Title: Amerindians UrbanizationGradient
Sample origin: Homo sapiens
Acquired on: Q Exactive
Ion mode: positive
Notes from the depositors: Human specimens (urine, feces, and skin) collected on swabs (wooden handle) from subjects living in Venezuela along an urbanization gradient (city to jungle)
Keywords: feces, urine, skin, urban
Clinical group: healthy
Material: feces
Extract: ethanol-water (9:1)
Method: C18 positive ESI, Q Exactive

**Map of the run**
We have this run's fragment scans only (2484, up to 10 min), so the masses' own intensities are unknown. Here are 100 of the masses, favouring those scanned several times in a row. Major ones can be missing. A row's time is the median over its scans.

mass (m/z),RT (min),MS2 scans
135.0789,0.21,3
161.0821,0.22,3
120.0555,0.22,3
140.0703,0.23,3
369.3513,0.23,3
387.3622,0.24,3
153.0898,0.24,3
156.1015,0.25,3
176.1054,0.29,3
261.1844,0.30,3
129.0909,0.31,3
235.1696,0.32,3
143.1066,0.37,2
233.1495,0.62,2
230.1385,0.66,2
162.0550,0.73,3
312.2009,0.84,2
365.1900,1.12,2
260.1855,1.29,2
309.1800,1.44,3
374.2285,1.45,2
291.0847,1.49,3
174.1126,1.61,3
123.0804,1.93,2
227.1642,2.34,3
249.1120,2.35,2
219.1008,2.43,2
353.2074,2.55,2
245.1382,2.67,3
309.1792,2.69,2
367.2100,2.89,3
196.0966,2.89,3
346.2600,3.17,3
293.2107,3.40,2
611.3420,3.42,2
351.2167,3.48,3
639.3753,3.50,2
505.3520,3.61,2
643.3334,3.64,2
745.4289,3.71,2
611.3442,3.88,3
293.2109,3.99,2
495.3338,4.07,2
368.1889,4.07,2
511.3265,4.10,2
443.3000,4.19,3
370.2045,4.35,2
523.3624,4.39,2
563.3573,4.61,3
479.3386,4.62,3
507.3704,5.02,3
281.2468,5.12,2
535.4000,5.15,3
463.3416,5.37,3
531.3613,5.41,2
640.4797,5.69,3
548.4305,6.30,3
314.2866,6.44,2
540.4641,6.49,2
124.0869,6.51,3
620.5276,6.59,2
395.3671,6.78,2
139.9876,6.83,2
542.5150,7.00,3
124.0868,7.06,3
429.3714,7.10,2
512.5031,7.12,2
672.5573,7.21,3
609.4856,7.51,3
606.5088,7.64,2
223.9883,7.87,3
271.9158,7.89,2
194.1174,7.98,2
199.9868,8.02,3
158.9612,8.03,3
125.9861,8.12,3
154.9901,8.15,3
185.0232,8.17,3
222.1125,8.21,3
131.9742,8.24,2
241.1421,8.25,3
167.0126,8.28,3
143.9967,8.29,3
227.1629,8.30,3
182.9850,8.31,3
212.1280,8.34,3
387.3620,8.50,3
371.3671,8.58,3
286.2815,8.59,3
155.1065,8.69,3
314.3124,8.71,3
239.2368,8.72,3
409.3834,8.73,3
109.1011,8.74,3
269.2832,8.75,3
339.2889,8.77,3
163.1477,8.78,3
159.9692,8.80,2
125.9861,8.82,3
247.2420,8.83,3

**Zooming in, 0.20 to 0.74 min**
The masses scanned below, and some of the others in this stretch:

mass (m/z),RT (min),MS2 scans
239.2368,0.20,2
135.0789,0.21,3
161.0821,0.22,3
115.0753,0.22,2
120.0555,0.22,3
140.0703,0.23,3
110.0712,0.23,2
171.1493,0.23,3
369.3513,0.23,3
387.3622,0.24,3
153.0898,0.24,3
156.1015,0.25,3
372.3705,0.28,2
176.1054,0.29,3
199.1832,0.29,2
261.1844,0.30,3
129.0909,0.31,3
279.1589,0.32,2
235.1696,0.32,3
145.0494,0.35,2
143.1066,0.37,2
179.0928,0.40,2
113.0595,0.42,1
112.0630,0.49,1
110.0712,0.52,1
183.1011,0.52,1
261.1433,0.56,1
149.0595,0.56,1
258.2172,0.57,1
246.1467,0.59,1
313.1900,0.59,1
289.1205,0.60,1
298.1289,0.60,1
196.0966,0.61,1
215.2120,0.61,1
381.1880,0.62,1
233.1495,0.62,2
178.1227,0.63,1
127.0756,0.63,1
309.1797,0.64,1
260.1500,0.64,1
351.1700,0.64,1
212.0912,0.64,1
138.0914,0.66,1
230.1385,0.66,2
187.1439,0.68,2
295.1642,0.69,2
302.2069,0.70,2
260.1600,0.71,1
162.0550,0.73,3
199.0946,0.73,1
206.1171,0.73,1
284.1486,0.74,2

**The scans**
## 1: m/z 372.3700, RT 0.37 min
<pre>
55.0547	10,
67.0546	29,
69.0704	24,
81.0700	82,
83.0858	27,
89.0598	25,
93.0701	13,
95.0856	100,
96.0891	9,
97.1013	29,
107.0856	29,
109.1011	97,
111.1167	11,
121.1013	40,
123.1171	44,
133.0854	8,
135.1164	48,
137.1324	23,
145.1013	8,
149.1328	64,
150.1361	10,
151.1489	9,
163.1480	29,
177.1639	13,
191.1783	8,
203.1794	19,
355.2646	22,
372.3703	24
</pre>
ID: Ion formula probably C27H47+. Confidence 0.86. Class: Steroids and steroid derivatives. The selected precursor is its M+1 isotope peak.

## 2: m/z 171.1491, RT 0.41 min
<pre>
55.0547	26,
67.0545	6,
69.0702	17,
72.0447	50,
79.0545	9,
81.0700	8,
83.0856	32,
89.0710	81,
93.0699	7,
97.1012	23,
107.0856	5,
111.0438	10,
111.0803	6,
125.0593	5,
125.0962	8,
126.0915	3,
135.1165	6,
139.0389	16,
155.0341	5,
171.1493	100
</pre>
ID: [M+H]+ of C9H18N2O; best candidate, uncertain: 3-Cyclohexyl-1,1-dimethylurea, CN(C)C(=O)NC1CCCCC1. This scan alone may not settle the call. Confidence 0.52.
Ranked candidates for C9H18N2O [M+H]+: 3-Cyclohexyl-1,1-dimethylurea, CN(C)C(=O)NC1CCCCC1: 0.52; N,N,4,4,6-pentamethyl-5,6-dihydro-1,3-oxazin-2-amine, CC1CC(C)(C)N=C(N(C)C)O1: 0.03; other: 0.45

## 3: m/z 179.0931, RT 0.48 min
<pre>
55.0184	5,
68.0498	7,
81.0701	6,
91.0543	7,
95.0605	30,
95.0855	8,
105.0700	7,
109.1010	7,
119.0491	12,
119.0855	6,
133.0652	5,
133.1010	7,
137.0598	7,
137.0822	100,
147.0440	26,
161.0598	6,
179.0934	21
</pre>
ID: Mass differences fit C2H2O to 137.0822. Ion formula probably C8H11N4O+. This scan alone may not settle the call. Confidence 0.72.

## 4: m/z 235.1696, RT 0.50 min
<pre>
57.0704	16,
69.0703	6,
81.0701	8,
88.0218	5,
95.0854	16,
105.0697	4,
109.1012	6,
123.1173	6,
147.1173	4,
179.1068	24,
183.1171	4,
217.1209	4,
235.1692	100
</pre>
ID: Mass differences fit C4H8 to 179.1068. [M+H]+ of C15H22O2; probably 3,5-Ditert-butyl-4-hydroxybenzaldehyde, CC(C)(C)c1cc(C=O)cc(C(C)(C)C)c1O or a near isomer. Confidence 0.80.
Ranked candidates for C15H22O2 [M+H]+: 3,5-Ditert-butyl-4-hydroxybenzaldehyde, CC(C)(C)c1cc(C=O)cc(C(C)(C)C)c1O: 0.49; 3,5-Di-tert-butylsalicylaldehyde, CC(C)(C)c1cc(C=O)c(O)c(C(C)(C)C)c1: 0.09; other: 0.42

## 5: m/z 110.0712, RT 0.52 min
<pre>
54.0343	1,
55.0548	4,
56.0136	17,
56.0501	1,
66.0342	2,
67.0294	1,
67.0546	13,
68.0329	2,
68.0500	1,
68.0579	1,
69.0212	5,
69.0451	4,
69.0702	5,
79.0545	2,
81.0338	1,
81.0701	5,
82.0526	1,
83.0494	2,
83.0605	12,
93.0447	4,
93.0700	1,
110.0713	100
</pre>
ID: Mass differences fit NH3 to 93.0447, HCN to 83.0605. Ion C5H8N3+, likely [M+H]+ of C5H7N3; structure open.

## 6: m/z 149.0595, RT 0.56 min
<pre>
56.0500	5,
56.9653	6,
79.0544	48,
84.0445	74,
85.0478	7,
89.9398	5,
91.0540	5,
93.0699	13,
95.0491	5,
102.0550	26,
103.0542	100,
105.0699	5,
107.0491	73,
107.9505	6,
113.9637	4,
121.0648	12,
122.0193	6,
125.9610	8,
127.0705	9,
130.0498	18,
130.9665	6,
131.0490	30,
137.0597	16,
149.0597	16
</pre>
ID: Fragment formulas: 131.0490 C9H7O+, 107.0491 C7H7O+, 103.0542 C8H7+, 79.0544 C6H7+. Ion C9H9O2+, likely [M+H]+ of C9H8O2; structure open. Confidence 0.96.

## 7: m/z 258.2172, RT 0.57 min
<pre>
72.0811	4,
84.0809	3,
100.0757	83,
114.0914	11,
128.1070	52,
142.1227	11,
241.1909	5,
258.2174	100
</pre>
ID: Ion C13H28N3O2+, likely [M+H]+ of C13H27N3O2; structure open. Confidence 0.87.
Ranked candidates for C13H27N3O2 [M+H]+: CCCC(=O)NCCCCNCCCNC(C)=O (in silico): 0.12; CCCC(=O)NCCCNCCCCNC(C)=O (in silico): 0.07; other: 0.81

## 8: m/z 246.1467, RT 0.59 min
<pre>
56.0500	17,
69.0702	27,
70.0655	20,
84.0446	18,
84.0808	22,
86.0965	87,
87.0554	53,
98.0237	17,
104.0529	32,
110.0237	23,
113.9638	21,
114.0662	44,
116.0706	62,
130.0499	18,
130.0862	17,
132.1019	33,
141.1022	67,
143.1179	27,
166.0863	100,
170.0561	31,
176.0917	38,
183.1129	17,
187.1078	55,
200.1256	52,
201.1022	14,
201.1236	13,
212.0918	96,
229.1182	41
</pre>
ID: Fragment formulas: 187.1078 C8H15N2O3+, 166.0863 C9H12NO2+, 141.1022 C7H13N2O+, 116.0706 C5H10NO2+, 87.0554 C3H7N2O+, 86.0965 C5H12N+. Ion C10H20N3O4+, likely [M+H]+ of C10H19N3O4; structure open. Confidence 0.99. Class: Carboxylic acids and derivatives.

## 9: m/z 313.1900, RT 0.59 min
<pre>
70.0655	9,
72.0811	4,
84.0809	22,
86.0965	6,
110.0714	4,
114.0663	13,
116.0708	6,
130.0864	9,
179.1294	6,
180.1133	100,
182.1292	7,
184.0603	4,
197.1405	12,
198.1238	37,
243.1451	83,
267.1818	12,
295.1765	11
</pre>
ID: Low-mass fragments fit 116.0708 C5H10NO2+, 86.0965 C5H12N+, 84.0809 C5H10N+, 70.0655 C4H8N+. Often a marker: 84.0809 (lysine or pipecolate immonium); isomers are possible. Formula: undetermined. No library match.

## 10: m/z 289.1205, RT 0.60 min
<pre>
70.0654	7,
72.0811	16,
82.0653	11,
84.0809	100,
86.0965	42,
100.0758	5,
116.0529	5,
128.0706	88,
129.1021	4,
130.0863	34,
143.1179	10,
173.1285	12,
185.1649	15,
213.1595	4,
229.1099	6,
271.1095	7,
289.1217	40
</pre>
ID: Low-mass fragments fit 86.0965 C5H12N+, 84.0809 C5H10N+, 82.0653 C5H8N+, 72.0811 C4H10N+, 70.0654 C4H8N+. Often a marker: 86.0965 (leucine or isoleucine immonium), 84.0809 (lysine or pipecolate immonium); isomers are possible. Ranked ion formulas (unconfirmed): C12H21N2O4S+, score 0.46. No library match.

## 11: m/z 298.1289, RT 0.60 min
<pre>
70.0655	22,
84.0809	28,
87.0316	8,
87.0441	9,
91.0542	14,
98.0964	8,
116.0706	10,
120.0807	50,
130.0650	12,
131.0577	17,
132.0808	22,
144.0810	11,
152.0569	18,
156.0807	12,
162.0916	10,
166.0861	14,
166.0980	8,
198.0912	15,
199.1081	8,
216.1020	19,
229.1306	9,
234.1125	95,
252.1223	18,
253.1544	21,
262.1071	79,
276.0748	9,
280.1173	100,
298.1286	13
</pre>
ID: Ion C14H20NO6+, likely [M+H]+ of C14H19NO6; structure open. Confidence 0.94. Class: Carboxylic acids and derivatives.
Ranked candidates for C14H19NO6 [M+H]+: O=C(O)C(Cc1ccccc1)NCC1(O)OCC(O)C1O: 0.24; O=C(O)C(Cc1ccccc1)NCC(=O)C(O)C(O)CO: 0.19; other: 0.57

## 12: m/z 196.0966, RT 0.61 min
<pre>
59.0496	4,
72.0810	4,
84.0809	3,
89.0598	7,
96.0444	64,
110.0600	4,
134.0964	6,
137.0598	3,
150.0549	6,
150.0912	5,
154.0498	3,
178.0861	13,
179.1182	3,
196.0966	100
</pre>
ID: The ion is C10H14NO3+. Confidence 1.00.

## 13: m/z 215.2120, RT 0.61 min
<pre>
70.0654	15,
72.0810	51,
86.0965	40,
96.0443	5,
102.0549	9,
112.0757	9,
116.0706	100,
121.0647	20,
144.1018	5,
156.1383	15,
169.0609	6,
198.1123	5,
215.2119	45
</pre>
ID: Mass differences fit C3H9N to 156.1383. Ion formula probably C12H27N2O+. Confidence 0.67.
Ranked candidates for C12H27N2O [M]+: CC(C)C(=O)NCCCCC[N+](C)(C)C (in silico): 0.08; CCCC(=O)NCCCCC[N+](C)(C)C (in silico): 0.08; other: 0.84

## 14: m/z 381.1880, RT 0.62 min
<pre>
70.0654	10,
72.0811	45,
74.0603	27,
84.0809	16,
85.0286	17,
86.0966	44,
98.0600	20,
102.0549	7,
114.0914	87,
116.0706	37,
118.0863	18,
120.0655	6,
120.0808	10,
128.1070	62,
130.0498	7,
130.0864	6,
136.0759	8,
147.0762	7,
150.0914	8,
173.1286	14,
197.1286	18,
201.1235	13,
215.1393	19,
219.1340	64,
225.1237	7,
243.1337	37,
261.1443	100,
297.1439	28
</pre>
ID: Assigned ions: 261.1443 C11H21N2O5+, 114.0914 C6H12NO+. Ion C15H29N2O9+, likely [M+H]+ of C15H28N2O9; structure open. Confidence 0.95.

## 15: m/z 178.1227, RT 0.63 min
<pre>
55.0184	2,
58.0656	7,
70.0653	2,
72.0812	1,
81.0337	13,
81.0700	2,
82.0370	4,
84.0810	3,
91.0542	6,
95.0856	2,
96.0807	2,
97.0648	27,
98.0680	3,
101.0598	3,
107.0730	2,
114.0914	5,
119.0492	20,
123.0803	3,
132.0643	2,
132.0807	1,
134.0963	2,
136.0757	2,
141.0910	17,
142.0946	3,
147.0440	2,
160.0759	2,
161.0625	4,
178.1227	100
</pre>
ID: Mass differences fit C3H9N to 119.0492. [M]+ of C11H16NO; best candidate, uncertain: trimethyl(phenacyl)azanium, C[N+](C)(C)CC(=O)c1ccccc1. Confidence 0.64.
Ranked candidates for C11H16NO [M]+: trimethyl(phenacyl)azanium, C[N+](C)(C)CC(=O)c1ccccc1: 0.64; other: 0.36

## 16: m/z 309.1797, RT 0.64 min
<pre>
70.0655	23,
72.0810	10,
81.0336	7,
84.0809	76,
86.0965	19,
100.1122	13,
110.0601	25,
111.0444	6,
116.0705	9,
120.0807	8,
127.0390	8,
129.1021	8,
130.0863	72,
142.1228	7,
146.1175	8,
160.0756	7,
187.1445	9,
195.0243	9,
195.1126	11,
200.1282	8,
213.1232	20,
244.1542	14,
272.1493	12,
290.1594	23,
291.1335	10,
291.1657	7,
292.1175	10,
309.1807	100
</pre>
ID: Ion formula probably C16H25N2O4+. Confidence 0.55.

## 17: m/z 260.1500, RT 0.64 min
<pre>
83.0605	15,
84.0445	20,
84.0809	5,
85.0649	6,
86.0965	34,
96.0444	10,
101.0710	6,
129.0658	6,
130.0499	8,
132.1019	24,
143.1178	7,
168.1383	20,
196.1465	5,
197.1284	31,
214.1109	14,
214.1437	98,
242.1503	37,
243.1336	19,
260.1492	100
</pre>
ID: Mass differences fit CH2O2 to 214.1437. Ion formula probably C12H22NO5+. Confidence 0.66. Class: Carboxylic acids and derivatives.

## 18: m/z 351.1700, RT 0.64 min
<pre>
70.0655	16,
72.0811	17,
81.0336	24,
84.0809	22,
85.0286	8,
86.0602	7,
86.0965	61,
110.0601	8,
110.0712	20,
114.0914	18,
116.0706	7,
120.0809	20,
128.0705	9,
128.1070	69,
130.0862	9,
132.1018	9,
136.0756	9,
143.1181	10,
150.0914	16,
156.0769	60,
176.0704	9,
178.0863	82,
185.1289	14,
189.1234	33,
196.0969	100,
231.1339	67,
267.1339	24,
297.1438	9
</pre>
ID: Low-mass fragments fit 120.0809 C8H10N+, 86.0965 C5H12N+, 84.0809 C5H10N+, 72.0811 C4H10N+, 70.0655 C4H8N+. Often a marker: 120.0809 (phenylalanine immonium), 86.0965 (leucine or isoleucine immonium), 84.0809 (lysine or pipecolate immonium); isomers are possible. Formula: undetermined. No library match.

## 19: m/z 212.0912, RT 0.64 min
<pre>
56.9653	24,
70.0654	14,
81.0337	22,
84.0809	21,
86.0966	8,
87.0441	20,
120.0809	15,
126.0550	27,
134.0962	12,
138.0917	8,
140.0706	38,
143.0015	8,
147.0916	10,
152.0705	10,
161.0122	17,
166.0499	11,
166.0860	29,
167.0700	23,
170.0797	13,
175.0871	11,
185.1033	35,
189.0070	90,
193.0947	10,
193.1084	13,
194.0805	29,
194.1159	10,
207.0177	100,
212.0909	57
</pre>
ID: Mass differences fit H2O to 194.0805, CH3NO to 167.0700, CH2O2 to 166.0860, C2H6O to 166.0499. Ion C10H14NO4+, likely [M+H]+ of C10H13NO4; structure open.

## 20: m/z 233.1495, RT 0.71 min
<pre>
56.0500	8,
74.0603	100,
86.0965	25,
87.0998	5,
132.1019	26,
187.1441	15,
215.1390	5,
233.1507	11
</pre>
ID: Mass differences fit CH2O2 to 187.1441. Ion C10H21N2O4+, likely [M+H]+ of C10H20N2O4; structure open. Confidence 0.99. Class: Carboxylic acids and derivatives.

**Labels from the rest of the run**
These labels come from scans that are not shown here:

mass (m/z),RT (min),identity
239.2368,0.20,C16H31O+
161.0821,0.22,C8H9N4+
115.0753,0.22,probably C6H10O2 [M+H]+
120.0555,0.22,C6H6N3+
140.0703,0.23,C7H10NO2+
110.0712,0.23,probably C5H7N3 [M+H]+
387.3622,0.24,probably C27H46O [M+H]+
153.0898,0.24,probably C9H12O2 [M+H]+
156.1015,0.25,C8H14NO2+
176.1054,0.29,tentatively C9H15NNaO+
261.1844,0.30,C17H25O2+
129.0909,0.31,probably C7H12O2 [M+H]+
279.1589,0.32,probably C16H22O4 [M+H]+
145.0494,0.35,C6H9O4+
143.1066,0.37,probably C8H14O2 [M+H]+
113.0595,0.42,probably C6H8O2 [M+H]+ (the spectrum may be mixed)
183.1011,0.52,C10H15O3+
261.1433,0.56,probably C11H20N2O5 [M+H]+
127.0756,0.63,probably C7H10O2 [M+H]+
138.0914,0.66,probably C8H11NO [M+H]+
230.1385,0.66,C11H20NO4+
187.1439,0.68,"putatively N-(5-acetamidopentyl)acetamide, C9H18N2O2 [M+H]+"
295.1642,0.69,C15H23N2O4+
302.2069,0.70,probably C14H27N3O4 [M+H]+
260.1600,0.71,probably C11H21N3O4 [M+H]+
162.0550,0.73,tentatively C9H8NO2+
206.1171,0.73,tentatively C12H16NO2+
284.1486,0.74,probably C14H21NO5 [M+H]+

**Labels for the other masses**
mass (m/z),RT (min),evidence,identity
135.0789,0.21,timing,probably [M+H-H2O]+ of the molecule that gives 153.0898 (C9H12O2)
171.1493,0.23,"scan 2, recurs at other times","tentatively 3-Cyclohexyl-1,1-dimethylurea, C9H18N2O [M+H]+ (perhaps background, or a peak's tail)"
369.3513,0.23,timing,probably [M+H-H2O]+ of the molecule that gives 387.3622 (C27H46O)
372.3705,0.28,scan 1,perhaps an isotope peak of C27H47+
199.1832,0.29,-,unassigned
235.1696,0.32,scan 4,"likely 3,5-Ditert-butyl-4-hydroxybenzaldehyde or an isomer, C15H22O2 [M+H]+, usually a lab contaminant"
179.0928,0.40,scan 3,tentatively C8H11N4O+
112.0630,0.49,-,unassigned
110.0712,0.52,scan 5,probably C5H7N3 [M+H]+
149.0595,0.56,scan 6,probably C9H8O2 [M+H]+
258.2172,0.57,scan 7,probably C13H27N3O2 [M+H]+
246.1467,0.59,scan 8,probably C10H19N3O4 [M+H]+
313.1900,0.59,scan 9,unassigned
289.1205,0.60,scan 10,unassigned
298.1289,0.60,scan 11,probably C14H19NO6 [M+H]+
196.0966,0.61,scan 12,C10H14NO3+
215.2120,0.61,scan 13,tentatively C12H27N2O+
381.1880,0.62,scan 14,probably C15H28N2O9 [M+H]+
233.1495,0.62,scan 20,probably C10H20N2O4 [M+H]+
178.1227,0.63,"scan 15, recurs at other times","tentatively trimethyl(phenacyl)azanium, C11H16NO [M]+ (perhaps background, or a peak's tail)"
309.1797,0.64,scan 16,tentatively C16H25N2O4+
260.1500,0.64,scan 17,tentatively C12H22NO5+
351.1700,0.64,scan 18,unassigned
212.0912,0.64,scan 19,probably C10H13NO4 [M+H]+
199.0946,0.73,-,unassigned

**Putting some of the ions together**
- At 0.24 min, 2 masses probably come from one molecule, C27H46O: 387.3622 [M+H]+ and 369.3513 [M+H-H2O]+.
- At 0.24 min, 2 masses probably come from one molecule, C9H12O2: 153.0898 [M+H]+ and 135.0789 [M+H-H2O]+.